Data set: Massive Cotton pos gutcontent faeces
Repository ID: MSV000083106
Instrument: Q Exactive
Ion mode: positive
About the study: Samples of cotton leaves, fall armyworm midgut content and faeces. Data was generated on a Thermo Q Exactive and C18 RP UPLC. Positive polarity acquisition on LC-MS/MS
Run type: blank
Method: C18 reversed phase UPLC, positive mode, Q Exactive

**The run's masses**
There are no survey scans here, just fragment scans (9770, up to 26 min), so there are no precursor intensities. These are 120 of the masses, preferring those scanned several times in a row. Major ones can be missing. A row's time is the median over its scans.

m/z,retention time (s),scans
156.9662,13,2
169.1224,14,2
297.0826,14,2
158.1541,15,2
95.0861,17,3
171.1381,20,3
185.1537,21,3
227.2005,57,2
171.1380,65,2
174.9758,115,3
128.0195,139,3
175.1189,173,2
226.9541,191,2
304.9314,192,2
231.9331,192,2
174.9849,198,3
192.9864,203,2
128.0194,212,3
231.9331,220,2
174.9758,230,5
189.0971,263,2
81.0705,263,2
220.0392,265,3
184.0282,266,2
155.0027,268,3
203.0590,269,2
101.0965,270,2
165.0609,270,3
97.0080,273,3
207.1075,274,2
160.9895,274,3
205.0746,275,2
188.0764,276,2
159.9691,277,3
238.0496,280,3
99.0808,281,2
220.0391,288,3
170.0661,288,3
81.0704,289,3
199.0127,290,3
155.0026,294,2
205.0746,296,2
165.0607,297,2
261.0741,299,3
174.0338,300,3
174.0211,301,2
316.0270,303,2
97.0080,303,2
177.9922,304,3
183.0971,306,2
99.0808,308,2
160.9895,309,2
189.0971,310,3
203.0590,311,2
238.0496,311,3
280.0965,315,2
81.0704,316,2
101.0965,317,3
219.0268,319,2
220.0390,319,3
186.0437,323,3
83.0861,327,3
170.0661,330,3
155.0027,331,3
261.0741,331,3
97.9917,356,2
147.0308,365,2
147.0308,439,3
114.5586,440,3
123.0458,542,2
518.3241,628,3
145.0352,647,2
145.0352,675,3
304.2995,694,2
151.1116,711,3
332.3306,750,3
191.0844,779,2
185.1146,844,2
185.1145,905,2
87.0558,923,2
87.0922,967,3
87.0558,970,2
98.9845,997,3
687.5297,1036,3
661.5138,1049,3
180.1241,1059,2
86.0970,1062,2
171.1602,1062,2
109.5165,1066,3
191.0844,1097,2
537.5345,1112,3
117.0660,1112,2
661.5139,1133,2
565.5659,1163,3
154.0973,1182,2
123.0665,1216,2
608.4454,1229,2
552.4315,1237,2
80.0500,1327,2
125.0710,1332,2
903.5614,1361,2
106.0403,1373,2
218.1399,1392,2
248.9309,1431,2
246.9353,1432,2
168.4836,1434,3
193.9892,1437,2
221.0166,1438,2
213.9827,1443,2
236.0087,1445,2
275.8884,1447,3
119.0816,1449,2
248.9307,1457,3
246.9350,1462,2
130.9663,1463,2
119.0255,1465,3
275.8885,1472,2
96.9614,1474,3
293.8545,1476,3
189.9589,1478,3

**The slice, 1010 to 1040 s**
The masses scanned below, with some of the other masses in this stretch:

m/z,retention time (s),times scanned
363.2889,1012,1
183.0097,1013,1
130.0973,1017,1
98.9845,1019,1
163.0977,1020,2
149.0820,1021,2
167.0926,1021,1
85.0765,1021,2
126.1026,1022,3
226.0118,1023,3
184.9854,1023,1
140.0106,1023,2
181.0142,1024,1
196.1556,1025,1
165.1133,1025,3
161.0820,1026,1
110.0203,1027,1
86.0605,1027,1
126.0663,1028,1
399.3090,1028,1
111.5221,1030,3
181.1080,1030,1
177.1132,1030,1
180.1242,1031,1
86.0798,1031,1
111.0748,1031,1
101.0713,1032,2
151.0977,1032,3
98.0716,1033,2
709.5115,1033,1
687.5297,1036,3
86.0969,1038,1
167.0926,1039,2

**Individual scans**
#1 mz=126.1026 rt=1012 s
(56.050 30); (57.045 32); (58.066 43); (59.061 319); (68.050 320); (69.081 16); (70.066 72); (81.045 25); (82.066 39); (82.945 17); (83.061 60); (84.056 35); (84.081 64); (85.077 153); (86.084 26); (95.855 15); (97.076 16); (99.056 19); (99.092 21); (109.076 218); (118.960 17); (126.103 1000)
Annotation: The ion is C6H12N3+. Confidence 1.00.
Assigned peaks:
  126.103 = C6H12N3+ (precursor)
  109.076 = C6H9N2+ (loss of NH3)
  99.092 = C5H11N2+ (loss of HCN)
  97.076 = C5H9N2+ (loss of CH3N)
  85.077 = C4H9N2+ (loss of C2H3N)
  84.081 = C5H10N+ (loss of CH2N2)
  84.056 = C3H6N3+ (loss of C3H6)
  83.061 = C4H7N2+ (loss of C2H5N)
  82.066 = C5H8N+ (loss of CH4N2)
  81.045 = C4H5N2+ (loss of C2H7N)
  70.066 = C4H8N+ (loss of C2H4N2)
  68.050 = C4H6N+ (loss of C2H6N2)
  59.061 = C2H7N2+ (loss of C4H5N)
  58.066 = C3H8N+ (loss of C3H4N2)
  57.045 = C2H5N2+ (loss of C4H7N)
  56.050 = C3H6N+ (loss of C3H6N2)

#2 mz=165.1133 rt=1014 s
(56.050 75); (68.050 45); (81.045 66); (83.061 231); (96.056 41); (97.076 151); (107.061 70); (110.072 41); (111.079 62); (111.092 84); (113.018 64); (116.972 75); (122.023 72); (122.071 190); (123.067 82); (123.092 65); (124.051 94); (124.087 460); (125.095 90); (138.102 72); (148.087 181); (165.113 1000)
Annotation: The ion is C8H13N4+. Confidence 1.00.
Assigned peaks:
  165.113 = C8H13N4+ (precursor)
  148.087 = C8H10N3+ (loss of NH3)
  138.102 = C7H12N3+ (loss of HCN)
  124.087 = C6H10N3+ (loss of C2H3N)
  123.092 = C7H11N2+ (loss of CH2N2)
  123.067 = C5H7N4+ (loss of C3H6)
  122.071 = C6H8N3+ (loss of C2H5N)
  111.092 = C6H11N2+ (loss of C2H2N2)
  110.072 = C5H8N3+ (loss of C3H5N)
  107.061 = C6H7N2+ (loss of C2H6N2)
  97.076 = C5H9N2+ (loss of C3H4N2)
  96.056 = C4H6N3+ (loss of C4H7N)
  83.061 = C4H7N2+ (loss of C4H6N2)
  81.045 = C4H5N2+ (loss of C4H8N2)
  68.050 = C4H6N+ (loss of C4H7N3)
  56.050 = C3H6N+

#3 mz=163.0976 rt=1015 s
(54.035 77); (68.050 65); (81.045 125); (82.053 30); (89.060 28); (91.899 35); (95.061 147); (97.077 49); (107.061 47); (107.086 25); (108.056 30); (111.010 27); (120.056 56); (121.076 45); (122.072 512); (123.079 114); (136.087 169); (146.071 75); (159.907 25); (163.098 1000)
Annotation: The ion is C8H11N4+. Confidence 1.00.
Assigned peaks:
  163.098 = C8H11N4+ (precursor)
  146.071 = C8H8N3+ (loss of NH3)
  136.087 = C7H10N3+ (loss of HCN)
  123.079 = C6H9N3+•
  122.072 = C6H8N3+ (loss of C2H3N)
  121.076 = C7H9N2+ (loss of CH2N2)
  120.056 = C6H6N3+ (loss of C2H5N)
  108.056 = C5H6N3+ (loss of C3H5N)
  107.061 = C6H7N2+ (loss of C2H4N2)
  97.077 = C5H9N2+ (loss of C3H2N2)
  95.061 = C5H7N2+ (loss of C3H4N2)
  81.045 = C4H5N2+ (loss of C4H6N2)
  68.050 = C4H6N+ (loss of C4H5N3)
  54.035 = C3H4N+

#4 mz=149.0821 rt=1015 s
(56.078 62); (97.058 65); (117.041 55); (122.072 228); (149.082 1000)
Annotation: Likely formula C7H8N4 ([M+H]+, ion C7H9N4+). Confidence 0.94.
Possible structures for C7H8N4 [M+H]+ (probability):
  6-methyl-8-methylidene-7,9-dihydropurine, C=C1Nc2ncnc(C)c2N1 (0.15)
  N#CC1CCCn2ncnc21 (0.04)
  5,7-Dimethyl-[1,2,4]triazolo[4,3-a]pyrimidine, Cc1cc(C)n2cnnc2n1 (0.03)
  none of these (0.78)
Assigned peaks:
  149.082 = C7H9N4+ (precursor)
  122.072 = C6H8N3+ (loss of HCN)

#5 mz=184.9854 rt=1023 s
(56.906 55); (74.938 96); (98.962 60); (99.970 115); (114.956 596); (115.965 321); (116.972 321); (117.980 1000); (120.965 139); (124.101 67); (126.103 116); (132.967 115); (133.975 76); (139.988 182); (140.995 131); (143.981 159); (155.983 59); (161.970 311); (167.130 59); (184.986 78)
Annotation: Likely inorganic or metal-containing ion. Confidence 0.80.

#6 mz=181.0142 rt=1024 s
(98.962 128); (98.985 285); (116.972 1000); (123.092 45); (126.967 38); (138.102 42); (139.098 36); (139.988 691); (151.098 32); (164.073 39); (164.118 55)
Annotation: Likely inorganic or metal-containing ion. This scan alone may not settle the call. Confidence 0.78.

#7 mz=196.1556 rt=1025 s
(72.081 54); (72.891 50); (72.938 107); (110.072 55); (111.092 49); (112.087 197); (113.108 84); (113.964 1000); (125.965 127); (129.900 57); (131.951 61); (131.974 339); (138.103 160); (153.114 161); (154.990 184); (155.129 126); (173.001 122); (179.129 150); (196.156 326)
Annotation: Best ion formula, uncertain: C9H18N5+. Much of the strong signal is not assigned to this ion.

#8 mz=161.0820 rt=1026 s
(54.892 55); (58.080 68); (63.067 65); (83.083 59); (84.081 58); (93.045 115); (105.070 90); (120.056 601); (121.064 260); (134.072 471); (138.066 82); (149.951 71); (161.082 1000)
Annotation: The ion is C8H9N4+. Confidence 1.00.
Assigned peaks:
  161.082 = C8H9N4+ (precursor)
  134.072 = C7H8N3+ (loss of HCN)
  121.064 = C6H7N3+•
  120.056 = C6H6N3+ (loss of C2H3N)
  93.045 = C5H5N2+ (loss of C3H4N2)

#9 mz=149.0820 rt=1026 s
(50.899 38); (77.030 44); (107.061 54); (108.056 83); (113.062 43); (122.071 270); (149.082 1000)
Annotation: The ion is C7H9N4+. Confidence 1.00.
Assigned peaks:
  149.082 = C7H9N4+ (precursor)
  122.071 = C6H8N3+ (loss of HCN)
  108.056 = C5H6N3+ (loss of C2H3N)
  107.061 = C6H7N2+ (loss of CH2N2)

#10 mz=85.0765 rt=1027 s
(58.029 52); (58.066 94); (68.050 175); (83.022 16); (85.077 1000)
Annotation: Likely formula C4H8N2 ([M+H]+, ion C4H9N2+). Confidence 0.84.
Assigned peaks:
  85.077 = C4H9N2+ (precursor)
  68.050 = C4H6N+ (loss of NH3)
  58.066 = C3H8N+ (loss of HCN)

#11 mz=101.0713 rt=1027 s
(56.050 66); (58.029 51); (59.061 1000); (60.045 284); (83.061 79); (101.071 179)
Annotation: Likely formula C4H8N2O ([M+H]+, ion C4H9N2O+). Confidence 0.81.
Possible structures for C4H8N2O [M+H]+ (probability):
  N-(1-aminoethylidene)acetamide, CC(=O)N=C(C)N (0.20)
  N-(methyliminomethyl)acetamide, CN=CNC(C)=O (0.05)
  none of these (0.75)
Assigned peaks:
  101.071 = C4H9N2O+ (precursor)
  83.061 = C4H7N2+ (loss of H2O)
  60.045 = C2H6NO+ (loss of C2H3N)
  59.061 = C2H7N2+ (loss of C2H2O)
  58.029 = C2H4NO+ (loss of C2H5N)
  56.050 = C3H6N+ (loss of CH3NO)

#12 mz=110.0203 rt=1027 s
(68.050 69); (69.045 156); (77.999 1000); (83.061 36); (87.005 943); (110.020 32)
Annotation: No formula scored well. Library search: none.

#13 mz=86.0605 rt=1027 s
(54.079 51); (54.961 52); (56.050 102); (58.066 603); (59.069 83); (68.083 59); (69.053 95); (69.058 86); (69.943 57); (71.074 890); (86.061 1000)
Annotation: Likely formula C4H7NO ([M+H]+, ion C4H8NO+).

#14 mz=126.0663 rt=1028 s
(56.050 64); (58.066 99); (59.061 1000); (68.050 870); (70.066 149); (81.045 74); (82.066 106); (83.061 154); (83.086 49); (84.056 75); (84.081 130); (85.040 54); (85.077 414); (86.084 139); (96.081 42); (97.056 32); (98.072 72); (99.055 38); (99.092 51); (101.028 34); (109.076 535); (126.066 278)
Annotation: Likely formula C5H7N3O ([M+H]+, ion C5H8N3O+). Confidence 0.78.
Assigned peaks:
  126.066 = C5H8N3O+ (precursor)
  98.072 = C4H8N3+ (loss of CO)
  85.040 = C3H5N2O+ (loss of C2H3N)
  84.056 = C3H6N3+ (loss of C2H2O)
  83.061 = C4H7N2+ (loss of HNCO)
  81.045 = C4H5N2+ (loss of CH3NO)
  70.066 = C4H8N+ (loss of CN2O)
  68.050 = C4H6N+ (loss of CH2N2O)
  59.061 = C2H7N2+ (loss of C3HNO)
  58.066 = C3H8N+ (loss of C2N2O)
  56.050 = C3H6N+ (loss of C2H2N2O)

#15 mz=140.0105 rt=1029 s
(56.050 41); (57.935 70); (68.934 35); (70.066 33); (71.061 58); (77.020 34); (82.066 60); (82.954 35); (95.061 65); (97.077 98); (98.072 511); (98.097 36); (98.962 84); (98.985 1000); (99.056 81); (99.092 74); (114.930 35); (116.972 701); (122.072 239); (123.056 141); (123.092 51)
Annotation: No formula scored well. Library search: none.

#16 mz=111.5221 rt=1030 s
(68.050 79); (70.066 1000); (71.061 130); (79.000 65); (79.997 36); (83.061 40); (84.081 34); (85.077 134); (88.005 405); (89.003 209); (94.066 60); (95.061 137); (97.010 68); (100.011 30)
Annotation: No formula scored well. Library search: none.

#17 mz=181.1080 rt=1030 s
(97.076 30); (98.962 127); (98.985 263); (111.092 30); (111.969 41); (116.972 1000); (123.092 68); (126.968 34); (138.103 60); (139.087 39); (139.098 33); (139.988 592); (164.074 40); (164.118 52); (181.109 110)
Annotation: The ion is C8H13N4O+. This ion alone may not settle the call. Much of the strong signal is not assigned to this ion.

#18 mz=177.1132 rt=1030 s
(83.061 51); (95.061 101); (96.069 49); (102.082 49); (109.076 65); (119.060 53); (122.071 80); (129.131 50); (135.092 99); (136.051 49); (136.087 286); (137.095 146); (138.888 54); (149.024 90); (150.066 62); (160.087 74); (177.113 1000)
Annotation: The ion is C9H13N4+. Confidence 0.99.
Assigned peaks:
  177.113 = C9H13N4+ (precursor)
  160.087 = C9H10N3+ (loss of NH3)
  137.095 = C7H11N3+•
  136.087 = C7H10N3+ (loss of C2H3N)
  135.092 = C8H11N2+ (loss of CH2N2)
  122.071 = C6H8N3+ (loss of C3H5N)
  119.060 = C7H7N2+ (loss of C2H6N2)
  109.076 = C6H9N2+ (loss of C3H4N2)
  95.061 = C5H7N2+ (loss of C4H6N2)
  83.061 = C4H7N2+ (loss of C5H6N2)

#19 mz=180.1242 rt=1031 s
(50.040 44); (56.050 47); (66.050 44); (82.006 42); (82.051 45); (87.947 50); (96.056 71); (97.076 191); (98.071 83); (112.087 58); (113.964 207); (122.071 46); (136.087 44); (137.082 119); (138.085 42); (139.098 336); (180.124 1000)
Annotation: The ion is C8H14N5+. Confidence 0.96.
Assigned peaks:
  180.124 = C8H14N5+ (precursor)
  139.098 = C6H11N4+ (loss of C2H3N)
  137.082 = C6H9N4+ (loss of C2H5N)
  136.087 = C7H10N3+ (loss of CH4N2)
  122.071 = C6H8N3+ (loss of C2H6N2)
  112.087 = C5H10N3+ (loss of C3H4N2)
  98.071 = C4H8N3+ (loss of C4H6N2)
  97.076 = C5H9N2+ (loss of C3H5N3)
  96.056 = C4H6N3+ (loss of C4H8N2)
  56.050 = C3H6N+

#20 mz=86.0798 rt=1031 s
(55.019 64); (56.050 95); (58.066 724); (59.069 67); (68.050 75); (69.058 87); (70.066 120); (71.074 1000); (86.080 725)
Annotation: Best ion formula, uncertain: C4H9N2+. The selected precursor is its M+1 isotope peak.

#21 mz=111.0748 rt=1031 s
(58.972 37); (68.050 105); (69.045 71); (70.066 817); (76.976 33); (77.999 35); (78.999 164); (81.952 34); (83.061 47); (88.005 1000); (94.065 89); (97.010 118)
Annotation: No formula scored well. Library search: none.

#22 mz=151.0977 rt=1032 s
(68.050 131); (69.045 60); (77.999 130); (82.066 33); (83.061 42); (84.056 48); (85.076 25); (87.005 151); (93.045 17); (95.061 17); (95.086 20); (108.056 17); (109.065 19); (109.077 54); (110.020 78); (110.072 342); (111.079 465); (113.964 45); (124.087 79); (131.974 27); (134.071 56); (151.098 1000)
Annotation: The ion is C7H11N4+. Confidence 0.99.
Assigned peaks:
  151.098 = C7H11N4+ (precursor)
  134.071 = C7H8N3+ (loss of NH3)
  124.087 = C6H10N3+ (loss of HCN)
  110.072 = C5H8N3+ (loss of C2H3N)
  109.077 = C6H9N2+ (loss of CH2N2)
  85.076 = C4H9N2+ (loss of C3H2N2)
  84.056 = C3H6N3+ (loss of C4H5N)
  83.061 = C4H7N2+ (loss of C3H4N2)
  82.066 = C5H8N+ (loss of C2H3N3)
  69.045 = C3H5N2+ (loss of C4H6N2)
  68.050 = C4H6N+ (loss of C3H5N3)

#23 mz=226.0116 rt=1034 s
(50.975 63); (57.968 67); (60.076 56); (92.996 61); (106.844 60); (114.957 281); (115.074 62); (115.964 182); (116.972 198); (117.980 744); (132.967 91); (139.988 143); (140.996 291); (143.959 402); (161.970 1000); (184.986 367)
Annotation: Likely inorganic or metal-containing ion. Confidence 0.80.

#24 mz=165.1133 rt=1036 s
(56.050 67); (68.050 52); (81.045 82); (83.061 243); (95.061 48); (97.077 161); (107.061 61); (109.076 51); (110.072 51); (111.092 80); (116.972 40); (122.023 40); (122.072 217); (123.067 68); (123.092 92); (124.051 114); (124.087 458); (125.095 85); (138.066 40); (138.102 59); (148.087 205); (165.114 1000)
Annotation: The ion is C8H13N4+. Confidence 1.00.
Assigned peaks:
  165.114 = C8H13N4+ (precursor)
  148.087 = C8H10N3+ (loss of NH3)
  138.102 = C7H12N3+ (loss of HCN)
  124.087 = C6H10N3+ (loss of C2H3N)
  123.092 = C7H11N2+ (loss of CH2N2)
  123.067 = C5H7N4+ (loss of C3H6)
  122.072 = C6H8N3+ (loss of C2H5N)
  111.092 = C6H11N2+ (loss of C2H2N2)
  110.072 = C5H8N3+ (loss of C3H5N)
  109.076 = C6H9N2+ (loss of C2H4N2)
  107.061 = C6H7N2+ (loss of C2H6N2)
  97.077 = C5H9N2+ (loss of C3H4N2)
  95.061 = C5H7N2+ (loss of C3H6N2)
  83.061 = C4H7N2+ (loss of C4H6N2)
  81.045 = C4H5N2+ (loss of C4H8N2)
  68.050 = C4H6N+ (loss of C4H7N3)
  56.050 = C3H6N+

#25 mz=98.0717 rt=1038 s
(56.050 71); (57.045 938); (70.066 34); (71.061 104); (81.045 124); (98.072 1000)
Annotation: Best ion formula, uncertain: C4H8N3+. Confidence 0.90.
Assigned peaks:
  98.072 = C4H8N3+ (precursor)
  81.045 = C4H5N2+ (loss of NH3)
  71.061 = C3H7N2+ (loss of HCN)
  57.045 = C2H5N2+ (loss of C2H3N)
  56.050 = C3H6N+ (loss of CH2N2)

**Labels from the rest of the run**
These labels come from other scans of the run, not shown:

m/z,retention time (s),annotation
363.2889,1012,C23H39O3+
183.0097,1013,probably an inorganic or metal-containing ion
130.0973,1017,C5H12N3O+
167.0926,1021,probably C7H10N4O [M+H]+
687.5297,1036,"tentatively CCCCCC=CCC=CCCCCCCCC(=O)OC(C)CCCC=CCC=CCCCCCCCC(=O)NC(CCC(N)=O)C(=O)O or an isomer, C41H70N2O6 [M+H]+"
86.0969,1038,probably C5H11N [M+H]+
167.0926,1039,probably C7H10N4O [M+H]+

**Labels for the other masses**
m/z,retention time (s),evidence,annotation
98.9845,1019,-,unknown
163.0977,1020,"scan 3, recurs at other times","C8H11N4+ (perhaps background, or a peak's tail)"
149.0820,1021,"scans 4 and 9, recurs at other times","probably C7H8N4 [M+H]+ (perhaps background, or a peak's tail)"
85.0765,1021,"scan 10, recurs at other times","probably C4H8N2 [M+H]+ (perhaps background, or a peak's tail)"
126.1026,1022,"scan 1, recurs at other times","C6H12N3+ (perhaps background, or a peak's tail)"
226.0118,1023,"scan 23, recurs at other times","probably an inorganic or metal-containing ion (perhaps background, or a peak's tail)"
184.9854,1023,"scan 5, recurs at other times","probably an inorganic or metal-containing ion (perhaps background, or a peak's tail)"
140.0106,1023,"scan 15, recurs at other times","unknown (perhaps background, or a peak's tail)"
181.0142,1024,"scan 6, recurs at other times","probably an inorganic or metal-containing ion (perhaps background, or a peak's tail)"
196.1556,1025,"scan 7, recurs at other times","tentatively C9H18N5+ (the spectrum may be mixed) (perhaps background, or a peak's tail)"
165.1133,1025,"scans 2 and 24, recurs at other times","C8H13N4+ (perhaps background, or a peak's tail)"
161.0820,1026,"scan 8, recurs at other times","C8H9N4+ (perhaps background, or a peak's tail)"
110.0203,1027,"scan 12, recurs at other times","unknown (perhaps background, or a peak's tail)"
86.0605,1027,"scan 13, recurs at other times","probably C4H7NO [M+H]+ (perhaps background, or a peak's tail)"
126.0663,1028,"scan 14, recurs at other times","probably C5H7N3O [M+H]+ (perhaps background, or a peak's tail)"
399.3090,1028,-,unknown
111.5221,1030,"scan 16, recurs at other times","unknown (perhaps background, or a peak's tail)"
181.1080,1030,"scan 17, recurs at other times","probably C8H13N4O+ (the spectrum may be mixed) (perhaps background, or a peak's tail)"
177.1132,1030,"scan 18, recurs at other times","C9H13N4+ (perhaps background, or a peak's tail)"
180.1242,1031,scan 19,C8H14N5+
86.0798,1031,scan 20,perhaps an isotope peak of C4H9N2+
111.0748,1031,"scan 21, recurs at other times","unknown (perhaps background, or a peak's tail)"
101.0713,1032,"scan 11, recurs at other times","probably C4H8N2O [M+H]+ (perhaps background, or a peak's tail)"
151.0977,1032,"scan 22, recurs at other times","C7H11N4+ (perhaps background, or a peak's tail)"
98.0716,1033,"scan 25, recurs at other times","tentatively C4H8N3+ (perhaps background, or a peak's tail)"
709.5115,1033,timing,probably [M+Na]+ of the molecule that gives 687.5297 (C41H70N2O6)

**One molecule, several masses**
- At 1036 s, 2 masses probably come from one molecule, tentatively CCCCCC=CCC=CCCCCCCCC(=O)OC(C)CCCC=CCC=CCCCCCCCC(=O)NC(CCC(N)=O)C(=O)O or an isomer (C41H70N2O6): 687.5297 [M+H]+ and 709.5115 [M+Na]+.